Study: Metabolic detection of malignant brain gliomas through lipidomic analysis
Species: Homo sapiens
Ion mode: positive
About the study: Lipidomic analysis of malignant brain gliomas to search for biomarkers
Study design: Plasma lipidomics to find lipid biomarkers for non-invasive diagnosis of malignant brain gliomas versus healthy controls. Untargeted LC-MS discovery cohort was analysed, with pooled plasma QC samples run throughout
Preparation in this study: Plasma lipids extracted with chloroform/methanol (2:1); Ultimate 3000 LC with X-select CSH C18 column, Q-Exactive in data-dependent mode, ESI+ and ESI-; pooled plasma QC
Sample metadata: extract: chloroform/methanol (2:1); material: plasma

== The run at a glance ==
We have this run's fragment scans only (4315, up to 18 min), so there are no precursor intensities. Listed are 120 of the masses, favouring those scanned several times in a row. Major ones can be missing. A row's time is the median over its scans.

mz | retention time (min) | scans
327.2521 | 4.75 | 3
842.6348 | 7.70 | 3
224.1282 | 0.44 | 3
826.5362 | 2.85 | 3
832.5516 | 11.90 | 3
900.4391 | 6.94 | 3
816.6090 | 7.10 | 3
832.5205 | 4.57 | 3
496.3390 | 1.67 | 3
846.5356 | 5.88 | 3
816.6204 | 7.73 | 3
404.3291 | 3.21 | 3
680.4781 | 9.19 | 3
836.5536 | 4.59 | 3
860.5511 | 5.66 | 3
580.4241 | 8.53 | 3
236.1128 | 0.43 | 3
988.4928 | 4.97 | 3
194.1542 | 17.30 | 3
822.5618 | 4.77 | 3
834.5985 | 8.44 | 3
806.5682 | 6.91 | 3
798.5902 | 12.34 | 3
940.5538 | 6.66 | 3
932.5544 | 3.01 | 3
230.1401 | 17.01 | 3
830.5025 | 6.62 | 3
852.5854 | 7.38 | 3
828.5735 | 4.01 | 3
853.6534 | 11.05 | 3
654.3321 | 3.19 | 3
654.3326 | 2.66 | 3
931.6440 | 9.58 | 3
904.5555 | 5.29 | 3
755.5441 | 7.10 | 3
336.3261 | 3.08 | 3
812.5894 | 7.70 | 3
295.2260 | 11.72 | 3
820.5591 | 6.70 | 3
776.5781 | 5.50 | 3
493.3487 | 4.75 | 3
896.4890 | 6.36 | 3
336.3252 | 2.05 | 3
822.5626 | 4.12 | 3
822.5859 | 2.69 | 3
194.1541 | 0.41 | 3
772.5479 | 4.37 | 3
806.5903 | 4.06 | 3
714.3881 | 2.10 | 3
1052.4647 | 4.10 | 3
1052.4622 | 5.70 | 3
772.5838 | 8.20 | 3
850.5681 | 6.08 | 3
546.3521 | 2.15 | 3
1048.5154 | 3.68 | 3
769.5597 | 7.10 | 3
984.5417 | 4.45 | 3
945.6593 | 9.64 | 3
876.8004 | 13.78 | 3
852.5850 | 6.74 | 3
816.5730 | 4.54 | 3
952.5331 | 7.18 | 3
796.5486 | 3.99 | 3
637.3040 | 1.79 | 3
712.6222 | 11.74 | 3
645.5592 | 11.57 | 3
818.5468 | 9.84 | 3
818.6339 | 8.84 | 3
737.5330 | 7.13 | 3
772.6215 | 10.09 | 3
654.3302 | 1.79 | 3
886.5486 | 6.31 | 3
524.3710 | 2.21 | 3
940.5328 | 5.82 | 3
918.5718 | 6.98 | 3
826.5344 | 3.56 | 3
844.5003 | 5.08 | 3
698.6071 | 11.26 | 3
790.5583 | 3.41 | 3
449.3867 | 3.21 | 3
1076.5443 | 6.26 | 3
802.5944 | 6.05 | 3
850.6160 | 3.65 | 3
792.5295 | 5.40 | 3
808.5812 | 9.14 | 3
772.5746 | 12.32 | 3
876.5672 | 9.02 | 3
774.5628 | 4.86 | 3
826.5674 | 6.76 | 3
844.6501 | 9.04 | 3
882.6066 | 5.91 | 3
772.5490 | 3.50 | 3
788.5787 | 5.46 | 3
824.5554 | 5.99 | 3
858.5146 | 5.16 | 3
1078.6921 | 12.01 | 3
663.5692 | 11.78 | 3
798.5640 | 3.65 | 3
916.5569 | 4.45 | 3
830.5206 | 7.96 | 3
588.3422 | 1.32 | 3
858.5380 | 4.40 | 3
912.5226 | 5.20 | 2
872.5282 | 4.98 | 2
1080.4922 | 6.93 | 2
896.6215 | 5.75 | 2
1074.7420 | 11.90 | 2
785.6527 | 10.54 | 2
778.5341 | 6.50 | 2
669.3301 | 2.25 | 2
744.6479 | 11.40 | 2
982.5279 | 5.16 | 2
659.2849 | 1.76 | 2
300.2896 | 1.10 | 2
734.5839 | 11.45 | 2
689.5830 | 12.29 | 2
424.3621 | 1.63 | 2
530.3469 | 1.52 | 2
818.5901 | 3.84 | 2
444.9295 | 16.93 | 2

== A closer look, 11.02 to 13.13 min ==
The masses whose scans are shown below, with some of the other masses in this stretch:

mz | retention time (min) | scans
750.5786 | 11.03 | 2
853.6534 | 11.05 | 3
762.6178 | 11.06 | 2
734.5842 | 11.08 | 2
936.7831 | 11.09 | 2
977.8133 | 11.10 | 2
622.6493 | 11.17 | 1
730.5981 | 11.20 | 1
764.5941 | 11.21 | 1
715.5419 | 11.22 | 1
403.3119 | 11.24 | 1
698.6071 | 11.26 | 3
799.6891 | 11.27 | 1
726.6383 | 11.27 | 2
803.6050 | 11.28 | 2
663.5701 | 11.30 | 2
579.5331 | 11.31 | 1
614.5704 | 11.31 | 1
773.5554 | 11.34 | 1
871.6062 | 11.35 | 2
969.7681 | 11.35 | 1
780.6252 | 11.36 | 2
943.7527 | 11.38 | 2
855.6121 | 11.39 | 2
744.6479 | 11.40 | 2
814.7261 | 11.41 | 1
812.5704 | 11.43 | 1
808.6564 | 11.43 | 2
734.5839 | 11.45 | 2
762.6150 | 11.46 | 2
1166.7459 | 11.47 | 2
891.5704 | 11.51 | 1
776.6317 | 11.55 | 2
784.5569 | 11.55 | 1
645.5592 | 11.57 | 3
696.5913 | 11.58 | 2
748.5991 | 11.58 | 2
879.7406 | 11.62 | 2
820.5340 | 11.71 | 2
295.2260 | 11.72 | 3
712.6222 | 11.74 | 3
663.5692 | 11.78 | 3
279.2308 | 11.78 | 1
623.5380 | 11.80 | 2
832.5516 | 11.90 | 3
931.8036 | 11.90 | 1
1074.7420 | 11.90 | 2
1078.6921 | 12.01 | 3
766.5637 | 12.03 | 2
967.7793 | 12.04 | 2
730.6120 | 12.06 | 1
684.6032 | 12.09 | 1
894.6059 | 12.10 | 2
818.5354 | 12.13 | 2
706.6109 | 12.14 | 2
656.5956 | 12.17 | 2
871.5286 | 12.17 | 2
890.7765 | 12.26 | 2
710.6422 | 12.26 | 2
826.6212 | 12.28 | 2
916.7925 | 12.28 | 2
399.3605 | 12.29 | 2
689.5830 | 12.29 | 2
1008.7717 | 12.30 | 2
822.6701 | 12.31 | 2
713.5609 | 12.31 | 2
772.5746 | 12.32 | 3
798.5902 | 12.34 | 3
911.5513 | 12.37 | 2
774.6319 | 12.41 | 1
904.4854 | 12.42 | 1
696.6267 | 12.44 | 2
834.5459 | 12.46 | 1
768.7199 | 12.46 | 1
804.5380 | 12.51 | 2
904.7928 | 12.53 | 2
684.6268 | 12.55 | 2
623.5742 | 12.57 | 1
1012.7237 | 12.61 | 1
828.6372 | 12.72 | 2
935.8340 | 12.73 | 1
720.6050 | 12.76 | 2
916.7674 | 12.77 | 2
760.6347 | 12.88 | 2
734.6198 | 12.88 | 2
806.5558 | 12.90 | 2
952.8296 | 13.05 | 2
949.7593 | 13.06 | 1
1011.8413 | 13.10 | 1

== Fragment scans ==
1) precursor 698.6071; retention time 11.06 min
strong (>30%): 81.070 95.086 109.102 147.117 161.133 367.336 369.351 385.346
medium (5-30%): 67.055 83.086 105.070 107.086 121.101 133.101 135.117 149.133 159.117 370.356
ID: Probably CE 18:2;O2, C45H76O4, as [M+NH4]+.
Peak formulas, by exact mass: m/z 67.055 C5H7+; m/z 81.070 C6H9+; m/z 83.086 C6H11+; m/z 95.086 C7H11+; m/z 105.070 C8H9+; m/z 107.086 C8H11+; m/z 109.102 C8H13+; m/z 121.101 C9H13+; m/z 133.101 C10H13+; m/z 135.117 C10H15+; m/z 147.117 C11H15+; m/z 149.133 C11H17+; m/z 159.117 C12H15+; m/z 161.133 C12H17+; m/z 367.336 C27H43+; m/z 369.351 C27H45+; m/z 385.346 C27H45O+

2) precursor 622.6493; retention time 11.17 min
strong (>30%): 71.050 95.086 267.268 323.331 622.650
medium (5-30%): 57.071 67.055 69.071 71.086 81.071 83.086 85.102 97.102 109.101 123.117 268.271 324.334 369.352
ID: Ranked ion formulas (unconfirmed): C41H84NO2+ 0.84. If C41H84NO2+: peaks explained: 323.331 C22H43O+, 267.268 C18H35O+, 123.117 C9H15+, 109.101 C8H13+, 97.102 C7H13+, 95.086 C7H11+, 85.102 C6H13+, 83.086 C6H11+, 81.071 C6H9+, 71.086 C5H11+, 71.050 C4H7O+, 69.071 C5H9+, 67.055 C5H7+, 57.071 C4H9+.

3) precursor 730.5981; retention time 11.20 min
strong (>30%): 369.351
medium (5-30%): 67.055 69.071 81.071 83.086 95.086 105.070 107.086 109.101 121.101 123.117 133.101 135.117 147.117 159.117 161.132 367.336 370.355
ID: Ion formula probably C45H80NO6+. This spectrum alone may not be enough to confirm it.
Peak formulas, by exact mass: m/z 67.055 C5H7+; m/z 69.071 C5H9+; m/z 81.071 C6H9+; m/z 83.086 C6H11+; m/z 95.086 C7H11+; m/z 105.070 C8H9+; m/z 107.086 C8H11+; m/z 109.101 C8H13+; m/z 121.101 C9H13+; m/z 123.117 C9H15+; m/z 133.101 C10H13+; m/z 135.117 C10H15+; m/z 147.117 C11H15+; m/z 159.117 C12H15+; m/z 161.132 C12H17+; m/z 367.336 C27H43+; m/z 369.351 C27H45+

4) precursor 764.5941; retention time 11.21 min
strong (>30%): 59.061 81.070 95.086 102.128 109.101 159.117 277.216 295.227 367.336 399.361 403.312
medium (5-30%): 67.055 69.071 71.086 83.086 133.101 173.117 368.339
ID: Small ions: 159.117 C12H15+, 133.101 C10H13+, 109.101 C8H13+, 102.128 C6H16N+, 95.086 C7H11+, 83.086 C6H11+, 81.070 C6H9+, 71.086 C5H11+, 69.071 C5H9+, 67.055 C5H7+, 59.061 C2H7N2+.

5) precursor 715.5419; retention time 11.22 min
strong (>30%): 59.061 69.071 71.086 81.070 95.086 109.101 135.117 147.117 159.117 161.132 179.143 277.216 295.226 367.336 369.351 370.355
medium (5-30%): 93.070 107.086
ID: Small ions: 159.117 C12H15+, 147.117 C11H15+, 135.117 C10H15+, 109.101 C8H13+, 107.086 C8H11+, 95.086 C7H11+, 93.070 C7H9+, 81.070 C6H9+, 71.086 C5H11+, 69.071 C5H9+, 59.061 C2H7N2+.

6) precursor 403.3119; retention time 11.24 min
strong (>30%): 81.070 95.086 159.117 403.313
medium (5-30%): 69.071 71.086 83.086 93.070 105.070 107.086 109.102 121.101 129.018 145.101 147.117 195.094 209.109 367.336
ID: Mass differences fit HCl to 367.336. Small ions: 159.117 C12H15+, 147.117 C11H15+, 145.101 C11H13+, 121.101 C9H13+, 109.102 C8H13+, 107.086 C8H11+, 105.070 C8H9+, 95.086 C7H11+, 93.070 C7H9+, 83.086 C6H11+, 81.070 C6H9+, 71.086 C5H11+, 69.071 C5H9+.

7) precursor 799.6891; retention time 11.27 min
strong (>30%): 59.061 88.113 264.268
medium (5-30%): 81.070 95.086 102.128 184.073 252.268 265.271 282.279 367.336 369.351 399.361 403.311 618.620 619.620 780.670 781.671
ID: Ion formula probably C47H92NO8+. What was isolated is the M+1 isotope of that ion.

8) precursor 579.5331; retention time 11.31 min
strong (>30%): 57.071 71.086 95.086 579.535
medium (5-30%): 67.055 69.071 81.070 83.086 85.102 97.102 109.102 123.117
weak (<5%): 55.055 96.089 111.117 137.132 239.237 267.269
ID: The ion is C37H71O4+. Class: Glycerolipids.
Peak formulas, by exact mass: m/z 55.055 C4H7+; m/z 57.071 C4H9+; m/z 67.055 C5H7+; m/z 69.071 C5H9+; m/z 71.086 C5H11+; m/z 81.070 C6H9+; m/z 83.086 C6H11+; m/z 85.102 C6H13+; m/z 95.086 C7H11+; m/z 97.102 C7H13+; m/z 109.102 C8H13+; m/z 111.117 C8H15+; m/z 123.117 C9H15+; m/z 137.132 C10H17+; m/z 579.535 C37H71O4+ precursor

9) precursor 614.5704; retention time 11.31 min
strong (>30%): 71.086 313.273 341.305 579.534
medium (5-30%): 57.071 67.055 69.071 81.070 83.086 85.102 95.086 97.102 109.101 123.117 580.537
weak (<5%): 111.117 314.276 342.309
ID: Lipid: DG 16:0_18:0 (C37H72O5, [M+NH4]+).
Peak formulas, by exact mass: m/z 57.071 C4H9+; m/z 67.055 C5H7+; m/z 69.071 C5H9+; m/z 71.086 C5H11+; m/z 81.070 C6H9+; m/z 83.086 C6H11+; m/z 85.102 C6H13+; m/z 95.086 C7H11+; m/z 97.102 C7H13+; m/z 109.101 C8H13+; m/z 111.117 C8H15+; m/z 123.117 C9H15+; m/z 313.273 C19H37O3+; m/z 341.305 C21H41O3+; m/z 579.534 C37H71O4+ (loss of H2O + NH3)

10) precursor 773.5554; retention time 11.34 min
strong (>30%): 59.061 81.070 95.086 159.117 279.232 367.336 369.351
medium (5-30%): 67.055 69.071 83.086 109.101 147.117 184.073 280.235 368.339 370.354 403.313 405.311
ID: Small ions: 159.117 C12H15+, 109.101 C8H13+, 95.086 C7H11+, 83.086 C6H11+, 81.070 C6H9+, 69.071 C5H9+, 67.055 C5H7+, 59.061 C2H7N2+.

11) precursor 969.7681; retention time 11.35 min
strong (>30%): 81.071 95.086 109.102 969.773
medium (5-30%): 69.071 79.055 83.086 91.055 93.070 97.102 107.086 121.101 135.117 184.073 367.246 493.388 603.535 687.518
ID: Small ions: 135.117 C10H15+, 121.101 C9H13+, 109.102 C8H13+, 107.086 C8H11+, 97.102 C7H13+, 95.086 C7H11+, 93.070 C7H9+, 91.055 C7H7+, 83.086 C6H11+, 81.071 C6H9+, 79.055 C6H7+, 69.071 C5H9+. Commonly read as 91.055 (benzyl or tropylium), though other structures fit.

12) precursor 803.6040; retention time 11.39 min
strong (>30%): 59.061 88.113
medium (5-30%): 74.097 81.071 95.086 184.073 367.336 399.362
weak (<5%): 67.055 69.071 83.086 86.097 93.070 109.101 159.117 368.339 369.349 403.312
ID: Small ions: 95.086 C7H11+, 88.113 C5H14N+, 81.071 C6H9+, 74.097 C4H12N+, 59.061 C2H7N2+.

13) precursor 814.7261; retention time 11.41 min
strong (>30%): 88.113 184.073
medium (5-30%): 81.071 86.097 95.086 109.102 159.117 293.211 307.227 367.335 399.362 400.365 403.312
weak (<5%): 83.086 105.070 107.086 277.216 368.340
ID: Small ions: 159.117 C12H15+, 109.102 C8H13+, 95.086 C7H11+, 88.113 C5H14N+, 86.097 C5H12N+, 81.071 C6H9+.

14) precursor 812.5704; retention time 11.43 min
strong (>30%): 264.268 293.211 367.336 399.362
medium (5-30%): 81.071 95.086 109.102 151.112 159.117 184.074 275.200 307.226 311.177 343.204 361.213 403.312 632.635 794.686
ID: Small ions: 159.117 C12H15+, 109.102 C8H13+, 95.086 C7H11+, 81.071 C6H9+.

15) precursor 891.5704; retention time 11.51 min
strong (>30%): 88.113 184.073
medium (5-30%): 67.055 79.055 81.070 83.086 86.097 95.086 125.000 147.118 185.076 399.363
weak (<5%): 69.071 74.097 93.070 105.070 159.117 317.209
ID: Small ions: 147.118 C11H15+, 95.086 C7H11+, 88.113 C5H14N+, 86.097 C5H12N+, 83.086 C6H11+, 81.070 C6H9+, 79.055 C6H7+, 67.055 C5H7+.

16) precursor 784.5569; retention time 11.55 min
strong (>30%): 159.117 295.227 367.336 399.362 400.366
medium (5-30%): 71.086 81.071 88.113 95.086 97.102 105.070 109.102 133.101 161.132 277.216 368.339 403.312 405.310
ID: Small ions: 161.132 C12H17+, 159.117 C12H15+, 133.101 C10H13+, 109.102 C8H13+, 105.070 C8H9+, 97.102 C7H13+, 95.086 C7H11+, 88.113 C5H14N+, 81.071 C6H9+, 71.086 C5H11+.

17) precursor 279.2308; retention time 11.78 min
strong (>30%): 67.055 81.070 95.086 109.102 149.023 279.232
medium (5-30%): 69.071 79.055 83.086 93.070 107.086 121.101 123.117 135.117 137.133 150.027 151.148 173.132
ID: The ion is C18H31O2+. Class: Fatty Acyls.
Peak formulas, by exact mass: m/z 67.055 C5H7+; m/z 69.071 C5H9+; m/z 79.055 C6H7+; m/z 81.070 C6H9+; m/z 83.086 C6H11+; m/z 93.070 C7H9+; m/z 95.086 C7H11+; m/z 107.086 C8H11+; m/z 109.102 C8H13+; m/z 121.101 C9H13+; m/z 123.117 C9H15+; m/z 135.117 C10H15+; m/z 137.133 C10H17+; m/z 151.148 C11H19+; m/z 279.232 C18H31O2+ precursor

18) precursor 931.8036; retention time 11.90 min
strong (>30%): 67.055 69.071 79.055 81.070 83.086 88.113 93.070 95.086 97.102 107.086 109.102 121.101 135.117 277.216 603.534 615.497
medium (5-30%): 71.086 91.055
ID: Ion formula probably C57H107N2O7+. This ion alone may not settle the call.
Peak formulas, by exact mass: m/z 67.055 C5H7+; m/z 69.071 C5H9+; m/z 71.086 C5H11+; m/z 79.055 C6H7+; m/z 81.070 C6H9+; m/z 83.086 C6H11+; m/z 88.113 C5H14N+; m/z 91.055 C7H7+; m/z 93.070 C7H9+; m/z 95.086 C7H11+; m/z 97.102 C7H13+; m/z 107.086 C8H11+; m/z 109.102 C8H13+; m/z 121.101 C9H13+; m/z 135.117 C10H15+; m/z 277.216 C18H29O2+

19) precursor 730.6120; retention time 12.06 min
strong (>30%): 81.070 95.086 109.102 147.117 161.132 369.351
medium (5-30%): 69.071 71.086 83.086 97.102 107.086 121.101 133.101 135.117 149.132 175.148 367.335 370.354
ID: A weak lead: CE 22:6;O, C49H76O3, [M+NH4]+.
Peak formulas, by exact mass: m/z 69.071 C5H9+; m/z 71.086 C5H11+; m/z 81.070 C6H9+; m/z 83.086 C6H11+; m/z 95.086 C7H11+; m/z 97.102 C7H13+; m/z 107.086 C8H11+; m/z 109.102 C8H13+; m/z 121.101 C9H13+; m/z 133.101 C10H13+; m/z 135.117 C10H15+; m/z 147.117 C11H15+; m/z 149.132 C11H17+; m/z 161.132 C12H17+; m/z 175.148 C13H19+; m/z 367.335 C27H43+; m/z 369.351 C27H45+

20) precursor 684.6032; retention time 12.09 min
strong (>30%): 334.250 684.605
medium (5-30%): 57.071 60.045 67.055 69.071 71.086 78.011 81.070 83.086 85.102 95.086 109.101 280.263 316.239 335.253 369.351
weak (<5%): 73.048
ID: Small ions: 109.101 C8H13+, 95.086 C7H11+, 85.102 C6H13+, 83.086 C6H11+, 81.070 C6H9+, 71.086 C5H11+, 69.071 C5H9+, 67.055 C5H7+, 60.045 C2H6NO+, 57.071 C4H9+. Ranked ion formulas (unconfirmed): C41H83NO4P+ 0.27.

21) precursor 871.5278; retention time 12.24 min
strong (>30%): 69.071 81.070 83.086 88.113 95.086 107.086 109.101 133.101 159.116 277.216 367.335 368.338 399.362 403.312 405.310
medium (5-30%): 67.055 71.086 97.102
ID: Small ions: 133.101 C10H13+, 109.101 C8H13+, 107.086 C8H11+, 97.102 C7H13+, 95.086 C7H11+, 88.113 C5H14N+, 83.086 C6H11+, 81.070 C6H9+, 71.086 C5H11+, 69.071 C5H9+, 67.055 C5H7+.

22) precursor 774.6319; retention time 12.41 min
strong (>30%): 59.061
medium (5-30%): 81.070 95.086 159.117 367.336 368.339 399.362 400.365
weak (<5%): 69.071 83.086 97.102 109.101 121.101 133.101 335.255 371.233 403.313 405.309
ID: Small ions: 159.117 C12H15+, 95.086 C7H11+, 81.070 C6H9+, 59.061 C2H7N2+.

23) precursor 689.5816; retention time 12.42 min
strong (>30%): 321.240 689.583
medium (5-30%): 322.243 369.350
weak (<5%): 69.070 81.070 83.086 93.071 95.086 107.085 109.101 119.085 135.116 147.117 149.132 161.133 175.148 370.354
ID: Ion C45H78NaO3+, likely [M+Na]+ of C45H78O3; structure open.
Peak formulas, by exact mass: m/z 81.070 C6H9+; m/z 93.071 C7H9+; m/z 95.086 C7H11+; m/z 109.101 C8H13+; m/z 147.117 C11H15+; m/z 161.133 C12H17+; m/z 321.240 C18H34NaO3+; m/z 689.583 C45H78NaO3+ precursor

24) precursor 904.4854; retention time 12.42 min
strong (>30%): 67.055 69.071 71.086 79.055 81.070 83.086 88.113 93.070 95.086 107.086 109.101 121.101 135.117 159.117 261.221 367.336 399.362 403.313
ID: Small ions: 135.117 C10H15+, 121.101 C9H13+, 109.101 C8H13+, 107.086 C8H11+, 95.086 C7H11+, 93.070 C7H9+, 88.113 C5H14N+, 83.086 C6H11+, 81.070 C6H9+, 79.055 C6H7+, 71.086 C5H11+, 69.071 C5H9+, 67.055 C5H7+.

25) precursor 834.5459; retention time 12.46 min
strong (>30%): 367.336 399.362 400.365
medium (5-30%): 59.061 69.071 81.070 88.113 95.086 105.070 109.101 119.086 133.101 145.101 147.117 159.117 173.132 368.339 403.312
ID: Small ions: 147.117 C11H15+, 145.101 C11H13+, 133.101 C10H13+, 119.086 C9H11+, 109.101 C8H13+, 105.070 C8H9+, 95.086 C7H11+, 88.113 C5H14N+, 81.070 C6H9+, 69.071 C5H9+, 59.061 C2H7N2+.

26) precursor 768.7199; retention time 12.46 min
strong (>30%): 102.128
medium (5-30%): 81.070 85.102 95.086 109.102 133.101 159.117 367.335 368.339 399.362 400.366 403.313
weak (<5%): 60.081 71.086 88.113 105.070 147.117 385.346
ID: Ion formula probably C51H94NO3+.
Peak formulas, by exact mass: m/z 71.086 C5H11+; m/z 81.070 C6H9+; m/z 85.102 C6H13+; m/z 95.086 C7H11+; m/z 105.070 C8H9+; m/z 109.102 C8H13+; m/z 133.101 C10H13+; m/z 147.117 C11H15+; m/z 159.117 C12H15+; m/z 367.335 C27H43+; m/z 385.346 C27H45O+; m/z 399.362 C28H47O+

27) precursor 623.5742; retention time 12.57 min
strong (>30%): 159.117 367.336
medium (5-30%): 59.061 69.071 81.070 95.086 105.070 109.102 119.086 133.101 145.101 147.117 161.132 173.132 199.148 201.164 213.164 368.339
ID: Ion formula probably C43H75O2+.
Possible structures (probability): CCCCCCCCCCCCCCCC(=O)OC1CCC2(C)C(=CC=C3C2CCC2(C)C3CCC2C(C)CCCC(C)C)C1 as [M+H]+ 0.17; CCCCCCCCCCCCCCCC(=O)OC1CCC2(C)C3CCC4(C)C(C(C)CCCC(C)C)CCC4C3CC3OC32C1 as [M+H-H2O]+ 0.04; none of these 0.79
Peak formulas, by exact mass: m/z 69.071 C5H9+; m/z 81.070 C6H9+; m/z 95.086 C7H11+; m/z 105.070 C8H9+; m/z 109.102 C8H13+; m/z 119.086 C9H11+; m/z 133.101 C10H13+; m/z 145.101 C11H13+; m/z 147.117 C11H15+; m/z 159.117 C12H15+; m/z 161.132 C12H17+; m/z 173.132 C13H17+; m/z 199.148 C15H19+; m/z 201.164 C15H21+; m/z 213.164 C16H21+; m/z 367.336 C27H43+

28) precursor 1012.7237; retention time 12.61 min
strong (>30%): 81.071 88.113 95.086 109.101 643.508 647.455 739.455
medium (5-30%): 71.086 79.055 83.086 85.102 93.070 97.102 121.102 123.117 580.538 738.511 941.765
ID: Small ions: 123.117 C9H15+, 121.102 C9H13+, 109.101 C8H13+, 97.102 C7H13+, 95.086 C7H11+, 93.070 C7H9+, 88.113 C5H14N+, 85.102 C6H13+, 83.086 C6H11+, 81.071 C6H9+, 79.055 C6H7+, 71.086 C5H11+.

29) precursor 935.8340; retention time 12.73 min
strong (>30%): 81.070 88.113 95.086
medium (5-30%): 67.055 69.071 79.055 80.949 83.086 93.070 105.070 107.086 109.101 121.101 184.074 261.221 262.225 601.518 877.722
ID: Ion formula probably C57H111N2O7+. This ion alone may not settle the call.
Peak formulas, by exact mass: m/z 67.055 C5H7+; m/z 69.071 C5H9+; m/z 79.055 C6H7+; m/z 81.070 C6H9+; m/z 83.086 C6H11+; m/z 88.113 C5H14N+; m/z 93.070 C7H9+; m/z 95.086 C7H11+; m/z 105.070 C8H9+; m/z 107.086 C8H11+; m/z 109.101 C8H13+; m/z 121.101 C9H13+; m/z 261.221 C18H29O+; m/z 601.518 C34H69N2O6+

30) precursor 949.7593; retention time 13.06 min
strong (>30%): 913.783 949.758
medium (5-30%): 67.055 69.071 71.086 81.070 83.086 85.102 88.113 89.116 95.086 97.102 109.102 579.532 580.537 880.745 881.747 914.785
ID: Ion formula probably C59H106KO6+. This ion alone may not settle the call.
Peak formulas, by exact mass: m/z 67.055 C5H7+; m/z 69.071 C5H9+; m/z 71.086 C5H11+; m/z 81.070 C6H9+; m/z 83.086 C6H11+; m/z 85.102 C6H13+; m/z 95.086 C7H11+; m/z 97.102 C7H13+; m/z 109.102 C8H13+; m/z 579.532 C39H72K+; m/z 949.758 C59H106KO6+ precursor

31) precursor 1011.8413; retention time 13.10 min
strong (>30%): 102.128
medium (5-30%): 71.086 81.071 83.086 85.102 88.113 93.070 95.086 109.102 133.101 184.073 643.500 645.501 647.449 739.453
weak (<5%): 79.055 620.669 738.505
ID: Small ions: 133.101 C10H13+, 109.102 C8H13+, 102.128 C6H16N+, 95.086 C7H11+, 93.070 C7H9+, 88.113 C5H14N+, 85.102 C6H13+, 83.086 C6H11+, 81.071 C6H9+, 71.086 C5H11+.

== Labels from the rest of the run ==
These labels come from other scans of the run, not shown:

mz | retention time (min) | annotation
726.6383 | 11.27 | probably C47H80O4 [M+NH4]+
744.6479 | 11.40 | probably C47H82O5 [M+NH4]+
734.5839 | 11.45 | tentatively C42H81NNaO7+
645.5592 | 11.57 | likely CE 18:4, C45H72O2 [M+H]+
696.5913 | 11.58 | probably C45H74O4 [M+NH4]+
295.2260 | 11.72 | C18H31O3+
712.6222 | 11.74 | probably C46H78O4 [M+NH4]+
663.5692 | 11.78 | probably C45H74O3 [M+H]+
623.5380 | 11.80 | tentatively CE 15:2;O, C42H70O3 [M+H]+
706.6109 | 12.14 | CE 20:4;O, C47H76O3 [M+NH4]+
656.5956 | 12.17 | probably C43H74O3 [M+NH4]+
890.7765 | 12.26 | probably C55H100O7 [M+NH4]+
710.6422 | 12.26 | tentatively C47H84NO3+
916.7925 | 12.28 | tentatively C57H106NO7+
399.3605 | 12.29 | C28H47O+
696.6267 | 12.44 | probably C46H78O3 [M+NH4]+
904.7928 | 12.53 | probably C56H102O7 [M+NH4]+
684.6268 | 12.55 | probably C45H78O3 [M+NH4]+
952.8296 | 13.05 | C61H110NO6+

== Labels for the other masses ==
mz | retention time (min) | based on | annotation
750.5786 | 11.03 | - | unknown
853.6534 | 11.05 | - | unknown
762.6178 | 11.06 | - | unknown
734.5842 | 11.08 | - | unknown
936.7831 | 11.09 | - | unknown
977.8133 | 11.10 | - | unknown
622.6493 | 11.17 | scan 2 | unknown
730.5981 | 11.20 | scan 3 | tentatively C45H80NO6+
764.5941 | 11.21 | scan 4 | unknown
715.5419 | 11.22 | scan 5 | unknown
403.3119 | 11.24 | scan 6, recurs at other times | unknown (perhaps background, or a peak's tail)
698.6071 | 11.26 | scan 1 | likely CE 18:2;O2, C45H76O4 [M+NH4]+
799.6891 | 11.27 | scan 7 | perhaps an isotope peak of C47H92NO8+
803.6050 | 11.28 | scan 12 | unknown
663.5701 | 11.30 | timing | probably [M+H-H2O]+ of the molecule that gives 698.6071 (likely CE 18:2;O2)
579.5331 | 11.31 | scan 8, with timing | probably [M+H-H2O]+ of the molecule that gives 614.5704 (DG 16:0_18:0)
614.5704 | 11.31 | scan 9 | DG 16:0_18:0, C37H72O5 [M+NH4]+
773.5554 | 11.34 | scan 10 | unknown
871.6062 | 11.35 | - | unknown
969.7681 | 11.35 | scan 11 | unknown
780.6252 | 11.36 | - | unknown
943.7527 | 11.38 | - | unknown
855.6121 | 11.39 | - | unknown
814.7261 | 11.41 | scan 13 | unknown
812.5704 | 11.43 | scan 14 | unknown
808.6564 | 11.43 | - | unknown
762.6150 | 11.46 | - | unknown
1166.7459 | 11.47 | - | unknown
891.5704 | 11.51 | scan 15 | unknown
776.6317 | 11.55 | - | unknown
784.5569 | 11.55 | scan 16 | unknown
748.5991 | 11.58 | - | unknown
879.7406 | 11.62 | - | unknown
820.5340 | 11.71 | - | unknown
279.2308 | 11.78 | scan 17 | C18H31O2+
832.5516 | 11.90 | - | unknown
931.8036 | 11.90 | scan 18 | tentatively C57H107N2O7+
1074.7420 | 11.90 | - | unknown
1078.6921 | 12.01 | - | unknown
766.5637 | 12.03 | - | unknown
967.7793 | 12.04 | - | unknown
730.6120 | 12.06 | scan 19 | tentatively CE 22:6;O, C49H76O3 [M+NH4]+
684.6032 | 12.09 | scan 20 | unknown
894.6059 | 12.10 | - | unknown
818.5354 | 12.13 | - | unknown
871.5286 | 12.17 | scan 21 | unknown
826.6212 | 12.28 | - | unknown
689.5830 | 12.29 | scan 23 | probably C45H78O3 [M+Na]+
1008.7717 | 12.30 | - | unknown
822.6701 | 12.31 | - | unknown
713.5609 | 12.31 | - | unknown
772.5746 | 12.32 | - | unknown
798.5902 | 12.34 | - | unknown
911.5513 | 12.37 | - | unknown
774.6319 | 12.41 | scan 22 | unknown
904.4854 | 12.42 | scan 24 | unknown
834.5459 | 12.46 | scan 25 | unknown
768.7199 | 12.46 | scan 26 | tentatively C51H94NO3+
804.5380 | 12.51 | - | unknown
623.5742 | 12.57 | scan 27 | tentatively C43H75O2+
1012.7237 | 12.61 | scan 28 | unknown
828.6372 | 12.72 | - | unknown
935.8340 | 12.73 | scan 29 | tentatively C57H111N2O7+
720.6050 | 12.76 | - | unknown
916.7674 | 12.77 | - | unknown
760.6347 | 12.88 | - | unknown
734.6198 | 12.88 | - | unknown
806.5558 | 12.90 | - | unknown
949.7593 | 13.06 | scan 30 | tentatively C59H106KO6+
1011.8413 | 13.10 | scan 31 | unknown

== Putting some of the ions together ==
- At 11.26 min, 2 masses probably come from one molecule, likely CE 18:2;O2 (C45H76O4): 698.6071 [M+NH4]+ and 663.5701 [M+H-H2O]+.
- At 11.31 min, 2 masses probably come from one molecule, DG 16:0_18:0 (C37H72O5): 614.5704 [M+NH4]+ and 579.5331 [M+H-H2O]+.